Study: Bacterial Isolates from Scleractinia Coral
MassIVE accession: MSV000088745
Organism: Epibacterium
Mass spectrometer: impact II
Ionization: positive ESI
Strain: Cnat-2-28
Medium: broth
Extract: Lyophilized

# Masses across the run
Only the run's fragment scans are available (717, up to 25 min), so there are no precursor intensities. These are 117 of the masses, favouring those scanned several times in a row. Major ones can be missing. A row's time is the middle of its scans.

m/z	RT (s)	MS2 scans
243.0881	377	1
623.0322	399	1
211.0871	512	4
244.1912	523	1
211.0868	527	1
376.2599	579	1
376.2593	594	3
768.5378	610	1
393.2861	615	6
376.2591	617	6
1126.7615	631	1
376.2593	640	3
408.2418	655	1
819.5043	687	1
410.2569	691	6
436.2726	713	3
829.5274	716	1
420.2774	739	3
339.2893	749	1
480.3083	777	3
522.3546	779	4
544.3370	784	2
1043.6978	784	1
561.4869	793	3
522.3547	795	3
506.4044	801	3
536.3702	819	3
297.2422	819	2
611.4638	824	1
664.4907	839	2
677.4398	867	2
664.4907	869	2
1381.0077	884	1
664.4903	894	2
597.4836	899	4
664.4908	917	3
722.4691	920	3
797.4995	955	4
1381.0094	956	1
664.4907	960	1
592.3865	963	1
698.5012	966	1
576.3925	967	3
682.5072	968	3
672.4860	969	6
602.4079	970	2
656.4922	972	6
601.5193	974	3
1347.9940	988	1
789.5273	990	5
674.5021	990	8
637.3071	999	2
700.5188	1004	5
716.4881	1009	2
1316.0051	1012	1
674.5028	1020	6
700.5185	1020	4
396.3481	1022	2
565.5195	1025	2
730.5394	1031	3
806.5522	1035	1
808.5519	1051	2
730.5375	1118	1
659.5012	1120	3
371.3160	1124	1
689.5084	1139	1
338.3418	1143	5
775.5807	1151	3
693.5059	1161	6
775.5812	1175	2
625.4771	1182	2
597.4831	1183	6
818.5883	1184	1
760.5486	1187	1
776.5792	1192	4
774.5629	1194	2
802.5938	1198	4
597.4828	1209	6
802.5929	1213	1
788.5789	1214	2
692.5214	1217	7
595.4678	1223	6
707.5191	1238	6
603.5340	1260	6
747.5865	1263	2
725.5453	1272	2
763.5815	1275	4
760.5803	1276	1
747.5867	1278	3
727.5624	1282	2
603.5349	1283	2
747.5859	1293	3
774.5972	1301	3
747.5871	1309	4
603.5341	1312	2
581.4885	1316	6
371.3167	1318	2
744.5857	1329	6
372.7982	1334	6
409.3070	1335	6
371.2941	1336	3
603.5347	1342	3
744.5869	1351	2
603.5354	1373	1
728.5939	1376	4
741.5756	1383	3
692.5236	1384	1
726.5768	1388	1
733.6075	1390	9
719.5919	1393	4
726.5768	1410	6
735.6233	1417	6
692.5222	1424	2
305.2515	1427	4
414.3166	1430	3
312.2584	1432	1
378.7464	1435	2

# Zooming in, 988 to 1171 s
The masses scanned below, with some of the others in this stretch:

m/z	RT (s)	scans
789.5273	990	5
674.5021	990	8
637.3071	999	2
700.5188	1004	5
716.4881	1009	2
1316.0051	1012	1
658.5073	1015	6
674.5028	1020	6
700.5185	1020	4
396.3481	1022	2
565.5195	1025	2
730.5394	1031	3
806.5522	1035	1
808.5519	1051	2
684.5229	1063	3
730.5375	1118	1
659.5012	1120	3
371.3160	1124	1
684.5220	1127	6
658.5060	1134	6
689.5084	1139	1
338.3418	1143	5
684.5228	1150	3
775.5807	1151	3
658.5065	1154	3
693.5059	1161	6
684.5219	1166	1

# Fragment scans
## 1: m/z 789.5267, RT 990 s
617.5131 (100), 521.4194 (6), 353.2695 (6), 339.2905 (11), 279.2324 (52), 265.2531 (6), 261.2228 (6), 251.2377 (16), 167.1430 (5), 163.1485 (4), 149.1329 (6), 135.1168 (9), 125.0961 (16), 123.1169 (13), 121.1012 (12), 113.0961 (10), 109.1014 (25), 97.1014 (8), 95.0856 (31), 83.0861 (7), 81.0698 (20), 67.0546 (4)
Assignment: Ion formula probably C42H78O11P+.
Peak assignments: m/z 67.0546 C5H7+; m/z 81.0698 C6H9+; m/z 83.0861 C6H11+; m/z 95.0856 C7H11+; m/z 97.1014 C7H13+; m/z 109.1014 C8H13+; m/z 113.0961 C7H13O+; m/z 121.1012 C9H13+; m/z 123.1169 C9H15+; m/z 125.0961 C8H13O+; m/z 135.1168 C10H15+; m/z 149.1329 C11H17+; m/z 163.1485 C12H19+; m/z 167.1430 C11H19O+; m/z 251.2377 C17H31O+; m/z 265.2531 C18H33O+; m/z 279.2324 C18H31O2+; m/z 339.2905 C21H39O3+; m/z 353.2695 C21H37O4+; m/z 521.4194 C32H57O5+; m/z 617.5131 C39H69O5+

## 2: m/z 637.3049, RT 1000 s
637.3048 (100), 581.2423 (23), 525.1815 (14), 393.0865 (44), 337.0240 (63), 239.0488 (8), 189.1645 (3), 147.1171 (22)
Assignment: [M+H]+ of C33H50O8P2; best candidate, uncertain: CC(C)(C)c1ccc(OP2(=O)OCC3(CO2)COP(=O)(Oc2ccc(C(C)(C)C)cc2C(C)(C)C)OC3)c(C(C)(C)C)c1. Confidence 0.63.
Possible structures for C33H50O8P2 [M+H]+ (probability): 63% CC(C)(C)c1ccc(OP2(=O)OCC3(CO2)COP(=O)(Oc2ccc(C(C)(C)C)cc2C(C)(C)C)OC3)c(C(C)(C)C)c1; 37% none of these
Peak assignments: m/z 147.1171 C11H15+; m/z 189.1645 C14H21+; m/z 337.0240 C11H15O8P2+; m/z 393.0865 C15H23O8P2+; m/z 525.1815 C25H35O8P2+; m/z 581.2423 C29H43O8P2+; m/z 637.3048 precursor

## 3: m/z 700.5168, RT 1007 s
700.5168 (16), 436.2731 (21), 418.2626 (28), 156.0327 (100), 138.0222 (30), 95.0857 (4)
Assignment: Ion formula probably C39H74NO7S+. Confidence 0.66.
Peak assignments: m/z 95.0857 C7H11+; m/z 138.0222 C3H8NO3S+; m/z 156.0327 C3H10NO4S+; m/z 418.2626 C21H40NO5S+; m/z 436.2731 C21H42NO6S+; m/z 700.5168 precursor

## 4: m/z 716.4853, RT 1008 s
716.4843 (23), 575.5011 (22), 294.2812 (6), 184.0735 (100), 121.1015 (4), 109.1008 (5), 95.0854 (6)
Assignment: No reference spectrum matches. Candidate ion formulas, none certain: C38H71NO9P+ 0.71. Top candidate: [M+H]+ of C38H70NO9P. Assuming C38H71NO9P+: fragments: 575.5011 C37H67O4+, 184.0735 C5H15NO4P+, 121.1015 C9H13+, 109.1008 C8H13+, 95.0854 C7H11+.

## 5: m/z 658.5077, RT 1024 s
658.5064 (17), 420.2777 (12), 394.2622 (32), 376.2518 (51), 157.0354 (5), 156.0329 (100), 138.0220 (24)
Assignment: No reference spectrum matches. Candidate ion formulas, none certain: C37H72NO6S+ 0.25.

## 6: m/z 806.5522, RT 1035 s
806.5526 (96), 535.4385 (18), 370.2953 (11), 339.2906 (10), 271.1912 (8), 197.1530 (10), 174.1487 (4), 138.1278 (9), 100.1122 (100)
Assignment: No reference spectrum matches. No formula scored well. By mass alone: 138.1278 C9H16N+, 100.1122 C6H14N+.

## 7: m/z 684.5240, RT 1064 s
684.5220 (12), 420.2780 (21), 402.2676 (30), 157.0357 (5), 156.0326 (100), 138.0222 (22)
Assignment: Ion C39H74NO6S+, likely [M+H]+ of C39H73NO6S; structure open. Confidence 0.74.
Possible structures for C39H73NO6S [M+H]+ (probability): 8% CCCCCCCCC=CCCCCCCCC(=O)NC(COC(=O)CCCCCCCC=CCCCCCCCC)CS(=O)(=O)O (in silico); 3% CCCCCCCCC=CCCCCCCCC(=O)N(CC(O)CS(=O)(=O)O)C(=O)CCCCCCCC=CCCCCCCCC (in silico); 89% none of these
Peak assignments: m/z 138.0222 C3H8NO3S+; m/z 156.0326 C3H10NO4S+; m/z 402.2676 C21H40NO4S+; m/z 420.2780 C21H42NO5S+; m/z 684.5220 precursor

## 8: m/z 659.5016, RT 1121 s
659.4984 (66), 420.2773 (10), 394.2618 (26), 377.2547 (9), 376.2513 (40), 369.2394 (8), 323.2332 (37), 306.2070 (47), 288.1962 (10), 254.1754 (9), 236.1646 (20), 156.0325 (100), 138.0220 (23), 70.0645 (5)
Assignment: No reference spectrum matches. Candidate ion formulas, none certain: C36H71N2O6S+ 0.08.

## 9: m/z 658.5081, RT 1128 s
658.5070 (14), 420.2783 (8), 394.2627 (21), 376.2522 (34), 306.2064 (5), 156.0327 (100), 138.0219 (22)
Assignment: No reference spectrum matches. Candidate ion formulas, none certain: C37H72NO6S+ 0.40.

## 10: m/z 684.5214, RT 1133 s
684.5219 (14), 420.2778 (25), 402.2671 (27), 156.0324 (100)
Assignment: Ion C39H74NO6S+, likely [M+H]+ of C39H73NO6S; structure open. Confidence 0.74.
Possible structures for C39H73NO6S [M+H]+ (probability): 8% CCCCCCCCC=CCCCCCCCC(=O)NC(COC(=O)CCCCCCCC=CCCCCCCCC)CS(=O)(=O)O (in silico); 3% CCCCCCCCC=CCCCCCCCC(=O)N(CC(O)CS(=O)(=O)O)C(=O)CCCCCCCC=CCCCCCCCC (in silico); 89% none of these
Peak assignments: m/z 156.0324 C3H10NO4S+; m/z 402.2671 C21H40NO4S+; m/z 420.2778 C21H42NO5S+; m/z 684.5219 precursor

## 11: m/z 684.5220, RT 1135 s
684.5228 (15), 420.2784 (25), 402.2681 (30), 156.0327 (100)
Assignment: Ion C39H74NO6S+, likely [M+H]+ of C39H73NO6S; structure open. Confidence 0.73.
Possible structures for C39H73NO6S [M+H]+ (probability): 8% CCCCCCCCC=CCCCCCCCC(=O)NC(COC(=O)CCCCCCCC=CCCCCCCCC)CS(=O)(=O)O (in silico); 3% CCCCCCCCC=CCCCCCCCC(=O)N(CC(O)CS(=O)(=O)O)C(=O)CCCCCCCC=CCCCCCCCC (in silico); 89% none of these
Peak assignments: m/z 156.0327 C3H10NO4S+; m/z 402.2681 C21H40NO4S+; m/z 420.2784 C21H42NO5S+; m/z 684.5228 precursor

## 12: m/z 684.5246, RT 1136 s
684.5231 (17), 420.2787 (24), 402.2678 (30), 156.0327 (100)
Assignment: Ion C39H74NO6S+, likely [M+H]+ of C39H73NO6S; structure open. Confidence 0.74.
Possible structures for C39H73NO6S [M+H]+ (probability): 8% CCCCCCCCC=CCCCCCCCC(=O)NC(COC(=O)CCCCCCCC=CCCCCCCCC)CS(=O)(=O)O (in silico); 3% CCCCCCCCC=CCCCCCCCC(=O)N(CC(O)CS(=O)(=O)O)C(=O)CCCCCCCC=CCCCCCCCC (in silico); 89% none of these
Peak assignments: m/z 156.0327 C3H10NO4S+; m/z 402.2678 C21H40NO4S+; m/z 420.2787 C21H42NO5S+; m/z 684.5231 precursor

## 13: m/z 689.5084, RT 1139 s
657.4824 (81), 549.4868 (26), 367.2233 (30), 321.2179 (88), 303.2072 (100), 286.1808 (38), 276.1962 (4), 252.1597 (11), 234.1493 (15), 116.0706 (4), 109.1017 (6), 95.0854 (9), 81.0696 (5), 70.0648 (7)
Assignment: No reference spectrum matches. Candidate ion formulas, none certain: C40H69N2O7+ 0.67. Assuming C40H69N2O7+: peaks explained: 657.4824 C39H65N2O6+, 549.4868 C35H65O4+, 367.2233 C19H31N2O5+, 321.2179 C18H29N2O3+, 303.2072 C18H27N2O2+, 286.1808 C18H24NO2+, 276.1962 C17H26NO2+, 252.1597 C14H22NO3+, 234.1493 C14H20NO2+, 116.0706 C5H10NO2+, 109.1017 C8H13+, 95.0854 C7H11+, 81.0696 C6H9+, 70.0648 C4H8N+. Losses from the precursor: CH4O to 657.4824.

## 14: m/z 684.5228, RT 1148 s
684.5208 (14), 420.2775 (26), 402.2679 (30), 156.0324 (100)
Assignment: Ion C39H74NO6S+, likely [M+H]+ of C39H73NO6S; structure open. Confidence 0.74.
Possible structures for C39H73NO6S [M+H]+ (probability): 8% CCCCCCCCC=CCCCCCCCC(=O)NC(COC(=O)CCCCCCCC=CCCCCCCCC)CS(=O)(=O)O (in silico); 3% CCCCCCCCC=CCCCCCCCC(=O)N(CC(O)CS(=O)(=O)O)C(=O)CCCCCCCC=CCCCCCCCC (in silico); 89% none of these
Peak assignments: m/z 156.0324 C3H10NO4S+; m/z 402.2679 C21H40NO4S+; m/z 420.2775 C21H42NO5S+; m/z 684.5208 precursor

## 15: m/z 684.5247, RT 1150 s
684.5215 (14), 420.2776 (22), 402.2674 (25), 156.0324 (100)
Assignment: Ion C39H74NO6S+, likely [M+H]+ of C39H73NO6S; structure open. Confidence 0.74.
Possible structures for C39H73NO6S [M+H]+ (probability): 8% CCCCCCCCC=CCCCCCCCC(=O)NC(COC(=O)CCCCCCCC=CCCCCCCCC)CS(=O)(=O)O (in silico); 3% CCCCCCCCC=CCCCCCCCC(=O)N(CC(O)CS(=O)(=O)O)C(=O)CCCCCCCC=CCCCCCCCC (in silico); 89% none of these
Peak assignments: m/z 156.0324 C3H10NO4S+; m/z 402.2674 C21H40NO4S+; m/z 420.2776 C21H42NO5S+; m/z 684.5215 precursor

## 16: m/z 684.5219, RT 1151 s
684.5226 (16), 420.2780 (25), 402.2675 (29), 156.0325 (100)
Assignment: Ion C39H74NO6S+, likely [M+H]+ of C39H73NO6S; structure open. Confidence 0.74.
Possible structures for C39H73NO6S [M+H]+ (probability): 8% CCCCCCCCC=CCCCCCCCC(=O)NC(COC(=O)CCCCCCCC=CCCCCCCCC)CS(=O)(=O)O (in silico); 3% CCCCCCCCC=CCCCCCCCC(=O)N(CC(O)CS(=O)(=O)O)C(=O)CCCCCCCC=CCCCCCCCC (in silico); 89% none of these
Peak assignments: m/z 156.0325 C3H10NO4S+; m/z 402.2675 C21H40NO4S+; m/z 420.2780 C21H42NO5S+; m/z 684.5226 precursor

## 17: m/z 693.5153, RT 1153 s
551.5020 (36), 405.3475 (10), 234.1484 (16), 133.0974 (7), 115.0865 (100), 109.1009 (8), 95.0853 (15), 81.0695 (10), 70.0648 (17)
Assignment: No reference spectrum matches. Candidate ion formulas, none certain: C36H74N2O8P+ 0.28. By mass alone: 133.0974 C5H13N2O2+, 115.0865 C5H11N2O+, 109.1009 C8H13+, 95.0853 C7H11+, 81.0695 C6H9+, 70.0648 C4H8N+.

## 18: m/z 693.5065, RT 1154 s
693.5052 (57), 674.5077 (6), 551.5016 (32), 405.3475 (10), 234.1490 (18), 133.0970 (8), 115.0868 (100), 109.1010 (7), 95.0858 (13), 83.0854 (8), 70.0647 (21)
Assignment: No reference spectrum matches. Candidate ion formulas, none certain: C39H69N2O8+ 0.18. By mass alone: 133.0970 C5H13N2O2+, 115.0868 C5H11N2O+, 109.1010 C8H13+, 95.0858 C7H11+, 83.0854 C6H11+, 70.0647 C4H8N+.

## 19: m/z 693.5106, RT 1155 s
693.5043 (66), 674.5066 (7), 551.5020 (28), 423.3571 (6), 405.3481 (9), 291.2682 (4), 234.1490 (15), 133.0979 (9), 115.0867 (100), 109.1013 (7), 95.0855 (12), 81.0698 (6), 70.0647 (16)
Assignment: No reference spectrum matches. No formula scored well. By mass alone: 115.0867 C5H11N2O+, 109.1013 C8H13+, 95.0855 C7H11+, 81.0698 C6H9+, 70.0647 C4H8N+.

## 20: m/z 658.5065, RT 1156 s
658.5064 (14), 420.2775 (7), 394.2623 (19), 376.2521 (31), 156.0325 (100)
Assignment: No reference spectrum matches. Candidate ion formulas, none certain: C37H72NO6S+ 0.51. Assuming C37H72NO6S+: peaks explained: 420.2775 C21H42NO5S+, 394.2623 C19H40NO5S+, 376.2521 C19H38NO4S+, 156.0325 C3H10NO4S+.

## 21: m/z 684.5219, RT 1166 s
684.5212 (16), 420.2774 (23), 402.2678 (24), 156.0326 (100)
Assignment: Ion C39H74NO6S+, likely [M+H]+ of C39H73NO6S; structure open. Confidence 0.74.
Possible structures for C39H73NO6S [M+H]+ (probability): 8% CCCCCCCCC=CCCCCCCCC(=O)NC(COC(=O)CCCCCCCC=CCCCCCCCC)CS(=O)(=O)O (in silico); 3% CCCCCCCCC=CCCCCCCCC(=O)N(CC(O)CS(=O)(=O)O)C(=O)CCCCCCCC=CCCCCCCCC (in silico); 89% none of these
Peak assignments: m/z 156.0326 C3H10NO4S+; m/z 402.2678 C21H40NO4S+; m/z 420.2774 C21H42NO5S+; m/z 684.5212 precursor

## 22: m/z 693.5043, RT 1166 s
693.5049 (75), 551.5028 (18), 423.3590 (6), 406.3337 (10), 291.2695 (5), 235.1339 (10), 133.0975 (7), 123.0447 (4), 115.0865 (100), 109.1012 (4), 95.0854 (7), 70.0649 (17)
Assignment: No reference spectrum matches. Candidate ion formulas, none certain: C39H69N2O8+ 0.57. Assuming C39H69N2O8+: fragments: 551.5028 C35H67O4+, 423.3590 C25H47N2O3+, 291.2695 C20H35O+, 235.1339 C14H19O3+, 133.0975 C5H13N2O2+, 123.0447 C7H7O2+, 115.0865 C5H11N2O+, 109.1012 C8H13+, 95.0854 C7H11+, 70.0649 C4H8N+.

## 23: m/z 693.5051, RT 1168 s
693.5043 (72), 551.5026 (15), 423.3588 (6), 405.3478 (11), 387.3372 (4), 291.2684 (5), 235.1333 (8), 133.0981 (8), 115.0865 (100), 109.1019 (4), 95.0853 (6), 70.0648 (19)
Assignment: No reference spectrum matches. Candidate ion formulas, none certain: C39H69N2O8+ 0.54. Assuming C39H69N2O8+: assigned ions: 551.5026 C35H67O4+, 423.3588 C25H47N2O3+, 405.3478 C25H45N2O2+, 387.3372 C25H43N2O+, 291.2684 C20H35O+, 235.1333 C14H19O3+, 133.0981 C5H13N2O2+, 115.0865 C5H11N2O+, 109.1019 C8H13+, 95.0853 C7H11+, 70.0648 C4H8N+.

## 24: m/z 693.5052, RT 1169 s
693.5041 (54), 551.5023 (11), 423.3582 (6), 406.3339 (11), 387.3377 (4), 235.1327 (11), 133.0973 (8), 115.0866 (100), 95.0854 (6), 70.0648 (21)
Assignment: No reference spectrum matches. Candidate ion formulas, none certain: C39H69N2O8+ 0.31. By mass alone: 133.0973 C5H13N2O2+, 115.0866 C5H11N2O+, 95.0854 C7H11+, 70.0648 C4H8N+.

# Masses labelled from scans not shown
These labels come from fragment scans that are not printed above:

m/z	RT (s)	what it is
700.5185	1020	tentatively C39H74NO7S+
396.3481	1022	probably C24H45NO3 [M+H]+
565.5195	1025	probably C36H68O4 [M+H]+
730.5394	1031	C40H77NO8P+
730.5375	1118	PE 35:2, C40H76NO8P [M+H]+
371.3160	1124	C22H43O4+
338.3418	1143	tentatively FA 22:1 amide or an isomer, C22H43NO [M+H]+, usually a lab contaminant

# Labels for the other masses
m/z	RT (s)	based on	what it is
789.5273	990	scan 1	tentatively C42H78O11P+
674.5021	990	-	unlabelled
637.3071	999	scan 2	tentatively CC(C)(C)c1ccc(OP2(=O)OCC3(CO2)COP(=O)(Oc2ccc(C(C)(C)C)cc2C(C)(C)C)OC3)c(C(C)(C)C)c1, C33H50O8P2 [M+H]+, usually a lab contaminant
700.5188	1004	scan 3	tentatively C39H74NO7S+
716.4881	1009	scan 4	unlabelled
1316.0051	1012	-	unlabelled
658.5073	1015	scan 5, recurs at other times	unlabelled (perhaps background, or a peak's tail)
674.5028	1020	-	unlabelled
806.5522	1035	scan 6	unlabelled
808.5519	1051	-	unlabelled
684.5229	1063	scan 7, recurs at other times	probably C39H73NO6S [M+H]+ (perhaps background, or a peak's tail)
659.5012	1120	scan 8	unlabelled
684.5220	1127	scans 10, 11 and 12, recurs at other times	probably C39H73NO6S [M+H]+ (perhaps background, or a peak's tail)
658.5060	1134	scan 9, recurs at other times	unlabelled (perhaps background, or a peak's tail)
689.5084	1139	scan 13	unlabelled
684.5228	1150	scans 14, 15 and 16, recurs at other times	probably C39H73NO6S [M+H]+ (perhaps background, or a peak's tail)
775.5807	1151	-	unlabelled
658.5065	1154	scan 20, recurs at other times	unlabelled (perhaps background, or a peak's tail)
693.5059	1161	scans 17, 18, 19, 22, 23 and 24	unlabelled
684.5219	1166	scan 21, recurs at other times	probably C39H73NO6S [M+H]+ (perhaps background, or a peak's tail)